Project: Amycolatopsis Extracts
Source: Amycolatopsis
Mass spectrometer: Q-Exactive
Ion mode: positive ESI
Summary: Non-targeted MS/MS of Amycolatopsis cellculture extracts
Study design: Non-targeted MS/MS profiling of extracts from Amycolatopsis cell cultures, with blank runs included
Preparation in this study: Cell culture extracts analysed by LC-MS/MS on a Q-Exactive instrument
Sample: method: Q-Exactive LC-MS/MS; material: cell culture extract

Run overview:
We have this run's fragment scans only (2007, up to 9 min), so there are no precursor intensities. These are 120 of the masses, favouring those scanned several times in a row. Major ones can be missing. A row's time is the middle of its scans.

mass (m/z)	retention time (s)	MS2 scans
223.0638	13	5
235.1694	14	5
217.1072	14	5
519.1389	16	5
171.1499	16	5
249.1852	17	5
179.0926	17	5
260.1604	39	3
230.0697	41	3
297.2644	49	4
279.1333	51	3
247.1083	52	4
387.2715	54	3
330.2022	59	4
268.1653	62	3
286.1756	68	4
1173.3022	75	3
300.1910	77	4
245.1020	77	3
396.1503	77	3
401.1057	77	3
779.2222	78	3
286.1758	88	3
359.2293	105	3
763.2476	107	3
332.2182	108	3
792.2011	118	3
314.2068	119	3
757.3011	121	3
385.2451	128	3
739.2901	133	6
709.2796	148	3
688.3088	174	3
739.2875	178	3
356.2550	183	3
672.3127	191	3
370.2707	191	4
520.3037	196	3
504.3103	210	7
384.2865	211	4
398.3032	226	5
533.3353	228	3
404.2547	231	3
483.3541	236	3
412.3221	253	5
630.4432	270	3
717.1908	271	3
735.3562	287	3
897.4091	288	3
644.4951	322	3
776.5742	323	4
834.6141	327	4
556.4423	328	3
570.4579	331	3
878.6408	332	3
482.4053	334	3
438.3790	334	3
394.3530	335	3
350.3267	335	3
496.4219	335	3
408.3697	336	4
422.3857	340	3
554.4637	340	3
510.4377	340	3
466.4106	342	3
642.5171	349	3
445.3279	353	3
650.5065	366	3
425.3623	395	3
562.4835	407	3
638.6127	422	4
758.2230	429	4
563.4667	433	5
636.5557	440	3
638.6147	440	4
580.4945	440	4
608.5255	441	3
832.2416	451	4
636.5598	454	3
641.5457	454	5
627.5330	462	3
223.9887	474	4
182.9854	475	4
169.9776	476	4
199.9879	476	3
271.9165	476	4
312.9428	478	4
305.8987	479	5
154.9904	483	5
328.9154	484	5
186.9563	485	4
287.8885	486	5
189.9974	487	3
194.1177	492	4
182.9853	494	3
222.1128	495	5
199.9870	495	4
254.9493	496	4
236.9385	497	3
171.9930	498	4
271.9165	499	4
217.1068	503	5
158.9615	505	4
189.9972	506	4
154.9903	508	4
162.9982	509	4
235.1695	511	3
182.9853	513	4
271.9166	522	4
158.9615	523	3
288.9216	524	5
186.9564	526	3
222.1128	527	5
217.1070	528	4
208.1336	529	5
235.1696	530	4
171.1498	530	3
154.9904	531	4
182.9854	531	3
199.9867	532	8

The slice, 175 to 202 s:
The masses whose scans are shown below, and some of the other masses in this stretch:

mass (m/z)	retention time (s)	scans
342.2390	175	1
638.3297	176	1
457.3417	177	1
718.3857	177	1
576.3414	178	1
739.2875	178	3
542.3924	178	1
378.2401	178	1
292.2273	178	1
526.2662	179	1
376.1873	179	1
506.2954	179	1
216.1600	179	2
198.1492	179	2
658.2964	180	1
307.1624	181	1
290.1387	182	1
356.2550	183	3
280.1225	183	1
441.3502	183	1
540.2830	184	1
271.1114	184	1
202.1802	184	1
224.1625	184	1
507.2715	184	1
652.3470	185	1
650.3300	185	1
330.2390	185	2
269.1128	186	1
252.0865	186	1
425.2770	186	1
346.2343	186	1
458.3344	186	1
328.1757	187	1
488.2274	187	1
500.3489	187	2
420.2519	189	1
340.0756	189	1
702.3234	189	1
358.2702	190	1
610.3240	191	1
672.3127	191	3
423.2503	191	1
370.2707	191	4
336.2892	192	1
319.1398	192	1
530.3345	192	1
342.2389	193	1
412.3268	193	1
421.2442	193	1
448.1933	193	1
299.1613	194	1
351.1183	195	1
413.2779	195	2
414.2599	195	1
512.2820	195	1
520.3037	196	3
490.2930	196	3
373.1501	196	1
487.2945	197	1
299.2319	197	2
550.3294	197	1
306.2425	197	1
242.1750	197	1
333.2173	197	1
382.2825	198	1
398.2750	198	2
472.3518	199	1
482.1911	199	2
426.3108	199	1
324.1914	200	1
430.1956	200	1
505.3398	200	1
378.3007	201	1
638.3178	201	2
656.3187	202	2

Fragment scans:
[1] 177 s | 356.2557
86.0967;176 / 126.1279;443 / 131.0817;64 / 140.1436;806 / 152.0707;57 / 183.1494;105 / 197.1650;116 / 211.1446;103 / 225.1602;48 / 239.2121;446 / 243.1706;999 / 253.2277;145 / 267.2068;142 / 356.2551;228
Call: Best ion formula, uncertain: C18H34N3O4+. Confidence 0.90.
Peak formulas, by exact mass: 356.2551: precursor; 267.2068: C15H27N2O2+; 253.2277: C15H29N2O+; 243.1706: C12H23N2O3+; 239.2121: C14H27N2O+; 225.1602: C12H21N2O2+; 211.1446: C11H19N2O2+; 197.1650: C11H21N2O+; 183.1494: C10H19N2O+; 152.0707: C8H10NO2+; 140.1436: C9H18N+; 131.0817: C5H11N2O2+; 126.1279: C8H16N+; 86.0967: C5H12N+

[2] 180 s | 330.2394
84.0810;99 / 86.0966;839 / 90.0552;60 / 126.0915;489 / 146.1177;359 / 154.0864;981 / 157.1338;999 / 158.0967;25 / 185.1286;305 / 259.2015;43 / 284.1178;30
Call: Ion C16H32N3O4+, likely [M+H]+ of C16H31N3O4; structure open. Confidence 0.72.
Peak formulas, by exact mass: 259.2015: C13H27N2O3+; 185.1286: C9H17N2O2+; 157.1338: C8H17N2O+; 154.0864: C8H12NO2+; 146.1177: C7H16NO2+; 126.0915: C7H12NO+; 90.0552: C3H8NO2+; 86.0966: C5H12N+; 84.0810: C5H10N+

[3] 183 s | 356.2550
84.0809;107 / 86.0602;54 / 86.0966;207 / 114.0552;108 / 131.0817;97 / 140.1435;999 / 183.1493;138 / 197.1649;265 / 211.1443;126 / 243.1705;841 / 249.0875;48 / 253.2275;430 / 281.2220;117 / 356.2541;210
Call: Best ion formula, uncertain: C18H34N3O4+. Confidence 0.90.
Peak formulas, by exact mass: 356.2541: precursor; 281.2220: C16H29N2O2+; 253.2275: C15H29N2O+; 243.1705: C12H23N2O3+; 211.1443: C11H19N2O2+; 197.1649: C11H21N2O+; 183.1493: C10H19N2O+; 140.1435: C9H18N+; 131.0817: C5H11N2O2+; 114.0552: C5H8NO2+; 86.0966: C5H12N+; 86.0602: C4H8NO+; 84.0809: C5H10N+

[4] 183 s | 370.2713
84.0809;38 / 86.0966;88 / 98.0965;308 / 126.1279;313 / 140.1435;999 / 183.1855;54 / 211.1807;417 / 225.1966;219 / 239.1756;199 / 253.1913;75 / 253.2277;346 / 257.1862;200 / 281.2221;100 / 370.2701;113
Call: Best ion formula, uncertain: C19H36N3O4+. A better scan would help confirm this. Confidence 0.73.
Peak formulas, by exact mass: 370.2701: precursor; 281.2221: C16H29N2O2+; 257.1862: C13H25N2O3+; 253.2277: C15H29N2O+; 253.1913: C14H25N2O2+; 239.1756: C13H23N2O2+; 225.1966: C13H25N2O+; 211.1807: C12H23N2O+; 183.1855: C11H23N2+; 140.1435: C9H18N+; 126.1279: C8H16N+; 98.0965: C6H12N+; 86.0966: C5H12N+

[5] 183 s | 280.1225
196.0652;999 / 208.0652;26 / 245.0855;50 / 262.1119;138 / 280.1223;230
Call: Ion C12H18N5OS+, likely [M+H]+ of C12H17N5OS; structure open. Confidence 0.97.
Ranked candidates for C12H17N5OS [M+H]+: 0.19 CSc1nc(NCC=C(C)CO)c2c(ncn2C)n1; 0.06 CSc1nc(NCC=C(C)CO)c2ncn(C)c2n1 (in silico); 0.04 CSc1nc(N(C)CC=C(C)CO)c2[nH]cnc2n1 (in silico); 0.71 something else
Peak formulas, by exact mass: 280.1223: precursor; 262.1119: C12H16N5S+; 245.0855: C12H13N4S+; 196.0652: C7H10N5S+

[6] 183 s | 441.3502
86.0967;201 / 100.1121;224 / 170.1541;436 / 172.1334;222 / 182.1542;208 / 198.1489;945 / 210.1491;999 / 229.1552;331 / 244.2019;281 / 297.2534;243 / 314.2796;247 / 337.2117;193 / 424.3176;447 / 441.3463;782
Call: By mass alone: 100.1121 C6H14N+, 86.0967 C5H12N+. Often a marker: 86.0967 (leucine or isoleucine immonium); isomers are possible. No formula scored well. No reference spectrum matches.

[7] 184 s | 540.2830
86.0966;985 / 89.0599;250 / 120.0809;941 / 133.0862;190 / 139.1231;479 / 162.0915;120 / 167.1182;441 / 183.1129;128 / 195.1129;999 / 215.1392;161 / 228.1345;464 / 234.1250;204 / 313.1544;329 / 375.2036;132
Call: Best ion formula, uncertain: C28H38N5O6+. Confidence 0.58.
Peak formulas, by exact mass: 375.2036: C19H27N4O4+; 313.1544: C18H21N2O3+; 228.1345: C10H18N3O3+; 215.1392: C10H19N2O3+; 195.1129: C10H15N2O2+; 183.1129: C9H15N2O2+; 167.1182: C9H15N2O+; 162.0915: C10H12NO+; 139.1231: C8H15N2+; 120.0809: C8H10N+; 86.0966: C5H12N+

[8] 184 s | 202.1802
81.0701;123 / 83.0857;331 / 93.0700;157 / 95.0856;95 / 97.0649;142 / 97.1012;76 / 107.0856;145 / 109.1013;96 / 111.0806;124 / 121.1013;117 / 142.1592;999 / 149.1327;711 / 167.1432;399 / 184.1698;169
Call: Ion formula C11H24NO2+; adduct and structure open. Confidence 1.00.
Peak formulas, by exact mass: 184.1698: C11H22NO+; 167.1432: C11H19O+; 149.1327: C11H17+; 142.1592: C9H20N+; 121.1013: C9H13+; 111.0806: C7H11O+; 109.1013: C8H13+; 107.0856: C8H11+; 97.1012: C7H13+; 97.0649: C6H9O+; 95.0856: C7H11+; 93.0700: C7H9+; 83.0857: C6H11+; 81.0701: C6H9+

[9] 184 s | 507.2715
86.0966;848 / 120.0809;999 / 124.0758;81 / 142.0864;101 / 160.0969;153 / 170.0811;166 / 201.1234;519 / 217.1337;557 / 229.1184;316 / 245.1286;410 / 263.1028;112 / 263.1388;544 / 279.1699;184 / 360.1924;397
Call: By mass alone: 120.0809 C8H10N+, 86.0966 C5H12N+. Often a marker: 120.0809 (phenylalanine immonium), 86.0966 (leucine or isoleucine immonium); isomers are possible. Ranked ion formulas (unconfirmed): C26H39N2O8+ 0.12. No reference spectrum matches.

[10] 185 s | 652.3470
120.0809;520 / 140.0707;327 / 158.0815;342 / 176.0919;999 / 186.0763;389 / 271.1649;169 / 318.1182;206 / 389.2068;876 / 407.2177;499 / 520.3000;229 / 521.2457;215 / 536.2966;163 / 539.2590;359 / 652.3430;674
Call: By mass alone: 158.0815 C7H12NO3+, 120.0809 C8H10N+. Often a marker: 120.0809 (phenylalanine immonium); isomers are possible. No formula scored well. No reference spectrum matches.

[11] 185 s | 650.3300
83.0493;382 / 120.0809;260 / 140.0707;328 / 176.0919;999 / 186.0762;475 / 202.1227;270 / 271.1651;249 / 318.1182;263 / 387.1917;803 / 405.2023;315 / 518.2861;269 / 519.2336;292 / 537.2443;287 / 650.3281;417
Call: Mass differences fit C5H8O4 to 518.2861. By mass alone: 120.0809 C8H10N+. Often a marker: 120.0809 (phenylalanine immonium); isomers are possible. No formula scored well. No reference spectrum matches.

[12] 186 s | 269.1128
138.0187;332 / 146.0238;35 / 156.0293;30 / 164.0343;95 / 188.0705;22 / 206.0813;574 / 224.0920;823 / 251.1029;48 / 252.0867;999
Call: Ion C12H17N2O5+, likely [M+H]+ of C12H16N2O5; structure open. Confidence 0.95.
Peak formulas, by exact mass: 252.0867: C12H14NO5+; 251.1029: C12H15N2O4+; 224.0920: C11H14NO4+; 206.0813: C11H12NO3+; 164.0343: C8H6NO3+; 138.0187: C6H4NO3+

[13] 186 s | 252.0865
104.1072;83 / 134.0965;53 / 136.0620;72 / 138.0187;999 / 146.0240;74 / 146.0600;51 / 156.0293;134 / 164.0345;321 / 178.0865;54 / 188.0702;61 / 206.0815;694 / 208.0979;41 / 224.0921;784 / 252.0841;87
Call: Comes out with scan 12, and the two masses fit one molecule, C12H16N2O5, as [M+H]+ there and [M+H-NH3]+ here. So this ion is probably C12H14NO5+.
Peak formulas, by exact mass: 252.0841: precursor; 224.0921: C11H14NO4+; 208.0979: C11H14NO3+; 206.0815: C11H12NO3+; 188.0702: C11H10NO2+; 178.0865: C10H12NO2+; 164.0345: C8H6NO3+; 156.0293: C6H6NO4+; 146.0600: C9H8NO+; 138.0187: C6H4NO3+; 134.0965: C9H12N+

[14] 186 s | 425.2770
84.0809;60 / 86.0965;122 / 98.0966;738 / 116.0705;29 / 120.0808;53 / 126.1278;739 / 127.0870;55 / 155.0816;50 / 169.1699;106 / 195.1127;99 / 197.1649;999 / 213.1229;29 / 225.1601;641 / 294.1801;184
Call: By mass alone: 169.1699 C10H21N2+, 127.0870 C6H11N2O+, 126.1278 C8H16N+, 120.0808 C8H10N+, 98.0966 C6H12N+, 86.0965 C5H12N+, 84.0809 C5H10N+. Ranked ion formulas (unconfirmed): C21H37N4O5+ 0.11. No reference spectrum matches.

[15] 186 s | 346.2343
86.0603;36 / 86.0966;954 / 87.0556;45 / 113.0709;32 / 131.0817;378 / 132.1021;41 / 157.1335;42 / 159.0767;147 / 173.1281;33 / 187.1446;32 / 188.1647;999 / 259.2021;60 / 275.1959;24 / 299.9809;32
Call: Best ion formula, uncertain: C16H32N3O5+. Confidence 0.68.
Ranked candidates for C16H31N3O5 [M+H]+: 0.06 Leu-Thr-Ile, CCC(C)C(NC(=O)C(NC(=O)C(N)CC(C)C)C(C)O)C(=O)O; 0.05 Leu-Thr-Leu, CC(C)CC(N)C(=O)NC(C(=O)NC(CC(C)C)C(=O)O)C(C)O; 0.05 Ile-Ile-Thr, CCC(C)C(N)C(=O)NC(C(=O)NC(C(=O)O)C(C)O)C(C)CC; 0.04 Ile-Thr-Ile, CCC(C)C(N)C(=O)NC(C(=O)NC(C(=O)O)C(C)CC)C(C)O; 0.80 something else
Peak formulas, by exact mass: 259.2021: C13H27N2O3+; 188.1647: C10H22NO2+; 159.0767: C6H11N2O3+; 157.1335: C8H17N2O+; 132.1021: C6H14NO2+; 131.0817: C5H11N2O2+; 87.0556: C3H7N2O+; 86.0966: C5H12N+

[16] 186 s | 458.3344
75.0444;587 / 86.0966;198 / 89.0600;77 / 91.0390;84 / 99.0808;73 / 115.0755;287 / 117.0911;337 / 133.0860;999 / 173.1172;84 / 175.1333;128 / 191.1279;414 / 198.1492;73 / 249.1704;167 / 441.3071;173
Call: Ion C21H48NO9+, likely [M+NH4]+ of C21H44O9; structure open. Confidence 0.94. Class: Organooxygen compounds.
Peak formulas, by exact mass: 441.3071: C21H45O9+; 249.1704: C12H25O5+; 198.1492: C11H20NO2+; 191.1279: C9H19O4+; 175.1333: C9H19O3+; 173.1172: C9H17O3+; 133.0860: C6H13O3+; 117.0911: C6H13O2+; 115.0755: C6H11O2+; 99.0808: C6H11O+; 91.0390: C3H7O3+; 89.0600: C4H9O2+; 75.0444: C3H7O2+

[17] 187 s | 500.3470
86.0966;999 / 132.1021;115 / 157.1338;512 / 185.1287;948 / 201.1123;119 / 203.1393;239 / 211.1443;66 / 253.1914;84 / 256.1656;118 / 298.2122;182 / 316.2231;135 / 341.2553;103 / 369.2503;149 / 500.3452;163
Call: Ion C24H46N5O6+, likely [M+H]+ of C24H45N5O6; structure open. Confidence 0.98.
Peak formulas, by exact mass: 500.3452: precursor; 369.2503: C18H33N4O4+; 341.2553: C17H33N4O3+; 316.2231: C15H30N3O4+; 298.2122: C15H28N3O3+; 256.1656: C12H22N3O3+; 253.1914: C14H25N2O2+; 211.1443: C11H19N2O2+; 203.1393: C9H19N2O3+; 201.1123: C10H17O4+; 185.1287: C9H17N2O2+; 157.1338: C8H17N2O+; 132.1021: C6H14NO2+; 86.0966: C5H12N+

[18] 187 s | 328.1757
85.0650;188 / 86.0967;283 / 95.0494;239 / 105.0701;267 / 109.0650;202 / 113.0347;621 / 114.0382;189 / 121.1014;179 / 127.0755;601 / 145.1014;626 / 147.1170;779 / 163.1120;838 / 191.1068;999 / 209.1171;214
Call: Ion formula C16H26NO6+; adduct and structure open. Confidence 1.00.
Peak formulas, by exact mass: 209.1171: C12H17O3+; 191.1068: C12H15O2+; 163.1120: C11H15O+; 147.1170: C11H15+; 145.1014: C11H13+; 127.0755: C7H11O2+; 121.1014: C9H13+; 109.0650: C7H9O+; 105.0701: C8H9+; 95.0494: C6H7O+; 86.0967: C5H12N+; 85.0650: C5H9O+

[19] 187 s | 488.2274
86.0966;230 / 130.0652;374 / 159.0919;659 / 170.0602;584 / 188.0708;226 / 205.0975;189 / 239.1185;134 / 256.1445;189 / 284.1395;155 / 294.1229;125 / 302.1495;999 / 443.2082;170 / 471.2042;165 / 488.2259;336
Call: Likely NC(Cc1c[nH]c2ccccc12)C(=O)N1CCCC1C(=O)NC(Cc1c[nH]c2ccccc12)C(=O)O or a close isomer (C27H29N5O4, [M+H]+). Confidence 0.71.
Peak formulas, by exact mass: 488.2259: precursor; 471.2042: C27H27N4O4+; 443.2082: C26H27N4O3+; 302.1495: C16H20N3O3+; 294.1229: C17H16N3O2+; 284.1395: C16H18N3O2+; 256.1445: C15H18N3O+; 239.1185: C15H15N2O+; 205.0975: C11H13N2O2+; 188.0708: C11H10NO2+; 170.0602: C11H8NO+; 159.0919: C10H11N2+; 130.0652: C9H8N+; 86.0966: C5H12N+

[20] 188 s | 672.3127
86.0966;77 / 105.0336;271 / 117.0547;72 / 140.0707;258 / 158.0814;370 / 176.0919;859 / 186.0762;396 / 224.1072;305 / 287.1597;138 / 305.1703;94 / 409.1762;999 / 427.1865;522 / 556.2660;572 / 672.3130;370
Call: By mass alone: 117.0547 C5H9O3+, 86.0966 C5H12N+. Ranked ion formulas (unconfirmed): C34H46N3O11+ 0.18. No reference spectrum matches.

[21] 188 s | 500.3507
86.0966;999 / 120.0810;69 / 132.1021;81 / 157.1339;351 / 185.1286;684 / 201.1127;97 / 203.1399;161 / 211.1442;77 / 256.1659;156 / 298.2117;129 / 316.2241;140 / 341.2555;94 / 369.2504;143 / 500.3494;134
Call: By mass alone: 157.1339 C8H17N2O+, 120.0810 C8H10N+, 86.0966 C5H12N+. Often a marker: 86.0966 (leucine or isoleucine immonium); isomers are possible. No formula scored well. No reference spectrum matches.

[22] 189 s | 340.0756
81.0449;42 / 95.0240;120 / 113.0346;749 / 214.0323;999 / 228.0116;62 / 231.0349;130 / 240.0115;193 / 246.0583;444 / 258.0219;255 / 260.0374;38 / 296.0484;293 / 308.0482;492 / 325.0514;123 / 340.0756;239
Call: Ion C17H14N3O3S+, likely [M+H]+ of C17H13N3O3S; structure open. Confidence 0.82.
Peak formulas, by exact mass: 340.0756: precursor; 325.0514: C16H11N3O3S+•; 308.0482: C16H10N3O2S+; 296.0484: C15H10N3O2S+; 258.0219: C13H8NO3S+; 246.0583: C13H12NO2S+; 231.0349: C12H9NO2S+•; 214.0323: C12H8NOS+; 113.0346: C4H5N2O2+; 95.0240: C4H3N2O+; 81.0449: C4H5N2+

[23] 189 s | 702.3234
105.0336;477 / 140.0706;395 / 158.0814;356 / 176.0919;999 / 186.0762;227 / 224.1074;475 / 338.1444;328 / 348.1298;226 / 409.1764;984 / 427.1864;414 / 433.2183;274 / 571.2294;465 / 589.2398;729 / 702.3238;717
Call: No formula scored well. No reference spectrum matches.

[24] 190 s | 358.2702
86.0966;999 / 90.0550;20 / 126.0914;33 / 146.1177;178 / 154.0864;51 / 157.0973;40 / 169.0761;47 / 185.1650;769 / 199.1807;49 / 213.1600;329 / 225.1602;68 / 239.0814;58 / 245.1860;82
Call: Ion C18H36N3O4+, likely [M+H]+ of C18H35N3O4; structure open. Confidence 0.96.
Peak formulas, by exact mass: 245.1860: C12H25N2O3+; 225.1602: C12H21N2O2+; 213.1600: C11H21N2O2+; 199.1807: C11H23N2O+; 185.1650: C10H21N2O+; 169.0761: C11H9N2+; 154.0864: C8H12NO2+; 146.1177: C7H16NO2+; 86.0966: C5H12N+

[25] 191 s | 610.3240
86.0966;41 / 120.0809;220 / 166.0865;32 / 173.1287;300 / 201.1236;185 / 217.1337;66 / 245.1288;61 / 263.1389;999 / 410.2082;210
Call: Ion C32H44N5O7+, likely [M+H]+ of C32H43N5O7; structure open. Confidence 0.72.
Ranked candidates for C32H43N5O7 [M+H]+: 0.13 CC(C)C(NC(=O)C(N)C(C)O)C(=O)NC(Cc1ccccc1)C(=O)N1CCCC1C(=O)NC(Cc1ccccc1)C(=O)O (in silico); 0.05 CC(C)CC(N)C(=O)NC(CO)C(=O)NC(Cc1ccccc1)C(=O)N1CCCC1C(=O)NC(Cc1ccccc1)C(=O)O (in silico); 0.82 something else
Peak formulas, by exact mass: 410.2082: C23H28N3O4+; 263.1389: C14H19N2O3+; 245.1288: C14H17N2O2+; 217.1337: C13H17N2O+; 201.1236: C9H17N2O3+; 173.1287: C8H17N2O2+; 120.0809: C8H10N+; 86.0966: C5H12N+

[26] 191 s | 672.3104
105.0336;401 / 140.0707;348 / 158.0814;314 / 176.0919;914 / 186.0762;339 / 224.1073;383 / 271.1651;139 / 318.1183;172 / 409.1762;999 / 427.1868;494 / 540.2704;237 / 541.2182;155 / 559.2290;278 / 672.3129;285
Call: Mass differences fit C5H8O4 to 540.2704. No formula scored well. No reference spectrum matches.

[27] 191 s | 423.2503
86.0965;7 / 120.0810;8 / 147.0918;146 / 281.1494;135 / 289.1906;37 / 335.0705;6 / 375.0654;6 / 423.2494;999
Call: By mass alone: 147.0918 C9H11N2+, 120.0810 C8H10N+. Ranked ion formulas (unconfirmed): C22H35N2O6+ 0.14. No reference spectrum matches.

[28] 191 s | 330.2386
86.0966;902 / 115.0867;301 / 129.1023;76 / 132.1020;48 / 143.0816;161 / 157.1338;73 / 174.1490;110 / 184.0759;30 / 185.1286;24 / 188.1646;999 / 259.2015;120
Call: Ion C16H32N3O4+, likely [M+H]+ of C16H31N3O4; structure open. Confidence 0.98.
Peak formulas, by exact mass: 259.2015: C13H27N2O3+; 188.1646: C10H22NO2+; 174.1490: C9H20NO2+; 157.1338: C8H17N2O+; 143.0816: C6H11N2O2+; 132.1020: C6H14NO2+; 129.1023: C6H13N2O+; 115.0867: C5H11N2O+; 86.0966: C5H12N+

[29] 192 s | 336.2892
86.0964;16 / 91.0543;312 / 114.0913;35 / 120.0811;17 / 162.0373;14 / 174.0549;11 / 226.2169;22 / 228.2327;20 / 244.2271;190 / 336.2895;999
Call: Ion C21H38NO2+, likely [M]+ of C21H38NO2; structure open. Confidence 0.90.
Ranked candidates for C21H38NO2 [M]+: 0.18 C[N+](C)(CCCCCCCCCCC(O)CO)Cc1ccccc1 (in silico); 0.82 something else
Peak formulas, by exact mass: 336.2895: precursor; 244.2271: C14H30NO2+; 228.2327: C14H30NO+; 226.2169: C14H28NO+; 120.0811: C8H10N+; 114.0913: C6H12NO+; 91.0543: C7H7+; 86.0964: C5H12N+

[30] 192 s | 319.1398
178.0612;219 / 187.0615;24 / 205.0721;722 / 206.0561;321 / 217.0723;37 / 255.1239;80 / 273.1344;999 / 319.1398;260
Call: Ion C15H19N4O4+, likely [M+H]+ of C15H18N4O4; structure open. Confidence 0.99. Class: Carboxylic acids and derivatives.
Ranked candidates for C15H18N4O4 [M+H]+: 0.15 CCC(C)C(NC(=O)c1ccc2nc(C)[nH]c(=O)c2n1)C(=O)O (in silico); 0.85 something else
Peak formulas, by exact mass: 319.1398: precursor; 273.1344: C14H17N4O2+; 255.1239: C14H15N4O+; 206.0561: C9H8N3O3+; 205.0721: C9H9N4O2+; 178.0612: C8H8N3O2+

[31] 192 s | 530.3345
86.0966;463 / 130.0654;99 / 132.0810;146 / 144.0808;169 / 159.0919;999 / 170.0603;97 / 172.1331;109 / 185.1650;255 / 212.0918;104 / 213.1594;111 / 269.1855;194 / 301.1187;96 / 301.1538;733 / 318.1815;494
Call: Ion C28H44N5O5+, likely [M+H]+ of C28H43N5O5; structure open. Confidence 0.95.
Peak formulas, by exact mass: 318.1815: C17H24N3O3+; 301.1187: C16H17N2O4+; 269.1855: C14H25N2O3+; 213.1594: C11H21N2O2+; 212.0918: C10H14NO4+; 185.1650: C10H21N2O+; 172.1331: C9H18NO2+; 170.0603: C11H8NO+; 159.0919: C10H11N2+; 144.0808: C10H10N+; 132.0810: C9H10N+; 130.0654: C9H8N+; 86.0966: C5H12N+

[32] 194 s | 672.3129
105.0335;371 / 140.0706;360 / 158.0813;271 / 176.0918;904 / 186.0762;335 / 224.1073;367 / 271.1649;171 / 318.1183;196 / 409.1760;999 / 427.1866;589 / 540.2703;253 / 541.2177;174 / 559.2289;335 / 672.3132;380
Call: Mass differences fit C5H8O4 to 540.2703. No formula scored well. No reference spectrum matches.

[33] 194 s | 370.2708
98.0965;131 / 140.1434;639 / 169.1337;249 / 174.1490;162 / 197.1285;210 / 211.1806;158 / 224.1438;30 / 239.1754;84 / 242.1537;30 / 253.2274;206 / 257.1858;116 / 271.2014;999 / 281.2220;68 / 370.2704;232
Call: Best ion formula, uncertain: C19H36N3O4+. Confidence 0.81.
Peak formulas, by exact mass: 370.2704: precursor; 281.2220: C16H29N2O2+; 271.2014: C14H27N2O3+; 257.1858: C13H25N2O3+; 253.2274: C15H29N2O+; 239.1754: C13H23N2O2+; 211.1806: C12H23N2O+; 197.1285: C10H17N2O2+; 174.1490: C9H20NO2+; 169.1337: C9H17N2O+; 140.1434: C9H18N+; 98.0965: C6H12N+

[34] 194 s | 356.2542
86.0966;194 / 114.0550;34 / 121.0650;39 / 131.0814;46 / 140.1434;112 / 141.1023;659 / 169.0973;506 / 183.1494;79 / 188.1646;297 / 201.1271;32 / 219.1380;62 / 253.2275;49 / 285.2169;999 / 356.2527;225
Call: Ion C18H34N3O4+, likely [M+H]+ of C18H33N3O4; structure open. Confidence 0.97. Class: Polypeptides.
Peak formulas, by exact mass: 356.2527: precursor; 285.2169: C15H29N2O3+; 253.2275: C15H29N2O+; 188.1646: C10H22NO2+; 183.1494: C10H19N2O+; 169.0973: C8H13N2O2+; 141.1023: C7H13N2O+; 140.1434: C9H18N+; 131.0814: C5H11N2O2+; 86.0966: C5H12N+

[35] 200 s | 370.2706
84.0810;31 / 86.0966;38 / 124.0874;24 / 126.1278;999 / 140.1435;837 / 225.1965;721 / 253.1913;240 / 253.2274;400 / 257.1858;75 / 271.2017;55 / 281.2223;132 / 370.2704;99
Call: Best ion formula, uncertain: C19H36N3O4+. Confidence 0.64.
Peak formulas, by exact mass: 370.2704: precursor; 281.2223: C16H29N2O2+; 271.2017: C14H27N2O3+; 257.1858: C13H25N2O3+; 253.2274: C15H29N2O+; 253.1913: C14H25N2O2+; 225.1965: C13H25N2O+; 140.1435: C9H18N+; 126.1278: C8H16N+

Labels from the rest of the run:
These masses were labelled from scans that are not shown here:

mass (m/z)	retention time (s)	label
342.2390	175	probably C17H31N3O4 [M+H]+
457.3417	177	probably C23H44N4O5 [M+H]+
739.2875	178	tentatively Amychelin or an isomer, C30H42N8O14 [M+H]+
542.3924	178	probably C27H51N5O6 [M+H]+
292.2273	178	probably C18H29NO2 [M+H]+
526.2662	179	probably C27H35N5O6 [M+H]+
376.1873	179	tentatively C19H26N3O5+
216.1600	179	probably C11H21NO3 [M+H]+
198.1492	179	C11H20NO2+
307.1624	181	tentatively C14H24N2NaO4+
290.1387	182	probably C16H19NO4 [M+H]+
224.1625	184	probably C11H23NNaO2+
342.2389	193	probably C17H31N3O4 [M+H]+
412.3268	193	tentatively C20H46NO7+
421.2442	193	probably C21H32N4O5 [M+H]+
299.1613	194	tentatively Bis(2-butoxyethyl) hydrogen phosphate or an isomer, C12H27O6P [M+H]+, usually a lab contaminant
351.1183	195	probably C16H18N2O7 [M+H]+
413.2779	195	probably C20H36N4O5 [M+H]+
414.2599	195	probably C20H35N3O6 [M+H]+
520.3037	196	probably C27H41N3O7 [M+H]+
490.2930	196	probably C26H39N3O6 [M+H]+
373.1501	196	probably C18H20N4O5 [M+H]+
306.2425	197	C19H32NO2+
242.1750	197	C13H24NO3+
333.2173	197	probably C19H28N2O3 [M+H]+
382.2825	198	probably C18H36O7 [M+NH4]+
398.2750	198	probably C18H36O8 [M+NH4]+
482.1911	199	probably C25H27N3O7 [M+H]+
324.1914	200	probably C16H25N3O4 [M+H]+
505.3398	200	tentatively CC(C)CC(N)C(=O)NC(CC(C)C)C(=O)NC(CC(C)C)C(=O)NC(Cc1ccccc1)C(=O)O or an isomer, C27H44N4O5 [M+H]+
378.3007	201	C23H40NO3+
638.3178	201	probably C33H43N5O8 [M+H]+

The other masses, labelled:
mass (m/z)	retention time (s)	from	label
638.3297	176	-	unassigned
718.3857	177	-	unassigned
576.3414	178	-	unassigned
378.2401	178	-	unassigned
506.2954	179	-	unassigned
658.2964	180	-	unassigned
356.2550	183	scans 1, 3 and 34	probably C18H33N3O4 [M+H]+
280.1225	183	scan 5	probably C12H17N5OS [M+H]+
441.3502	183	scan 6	unassigned
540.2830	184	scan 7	tentatively C28H38N5O6+
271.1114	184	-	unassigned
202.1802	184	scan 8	C11H24NO2+
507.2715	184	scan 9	unassigned
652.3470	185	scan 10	unassigned
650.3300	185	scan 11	unassigned
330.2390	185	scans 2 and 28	probably C16H31N3O4 [M+H]+
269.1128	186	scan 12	probably C12H16N2O5 [M+H]+
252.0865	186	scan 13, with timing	probably [M+H-NH3]+ of the molecule that gives 269.1128 (C12H16N2O5)
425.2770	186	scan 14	unassigned
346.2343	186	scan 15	tentatively C16H32N3O5+
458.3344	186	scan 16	probably C21H44O9 [M+NH4]+
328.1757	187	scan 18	C16H26NO6+
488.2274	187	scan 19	likely NC(Cc1c[nH]c2ccccc12)C(=O)N1CCCC1C(=O)NC(Cc1c[nH]c2ccccc12)C(=O)O or an isomer, C27H29N5O4 [M+H]+
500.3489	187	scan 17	probably C24H45N5O6 [M+H]+
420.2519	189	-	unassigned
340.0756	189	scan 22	probably C17H13N3O3S [M+H]+
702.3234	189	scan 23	unassigned
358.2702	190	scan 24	probably C18H35N3O4 [M+H]+
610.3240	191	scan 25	probably C32H43N5O7 [M+H]+
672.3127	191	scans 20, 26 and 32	unassigned
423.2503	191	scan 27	unassigned
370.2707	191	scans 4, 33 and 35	tentatively C19H36N3O4+
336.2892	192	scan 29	probably C21H38NO2 [M]+
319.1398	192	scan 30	probably C15H18N4O4 [M+H]+
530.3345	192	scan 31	probably C28H43N5O5 [M+H]+
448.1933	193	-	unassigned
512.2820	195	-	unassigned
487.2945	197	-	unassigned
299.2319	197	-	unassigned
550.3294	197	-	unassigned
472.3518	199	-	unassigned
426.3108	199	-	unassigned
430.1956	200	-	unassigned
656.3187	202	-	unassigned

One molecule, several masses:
- At 186 s, 2 masses probably come from one molecule, C12H16N2O5: 269.1128 [M+H]+ and 252.0865 [M+H-NH3]+.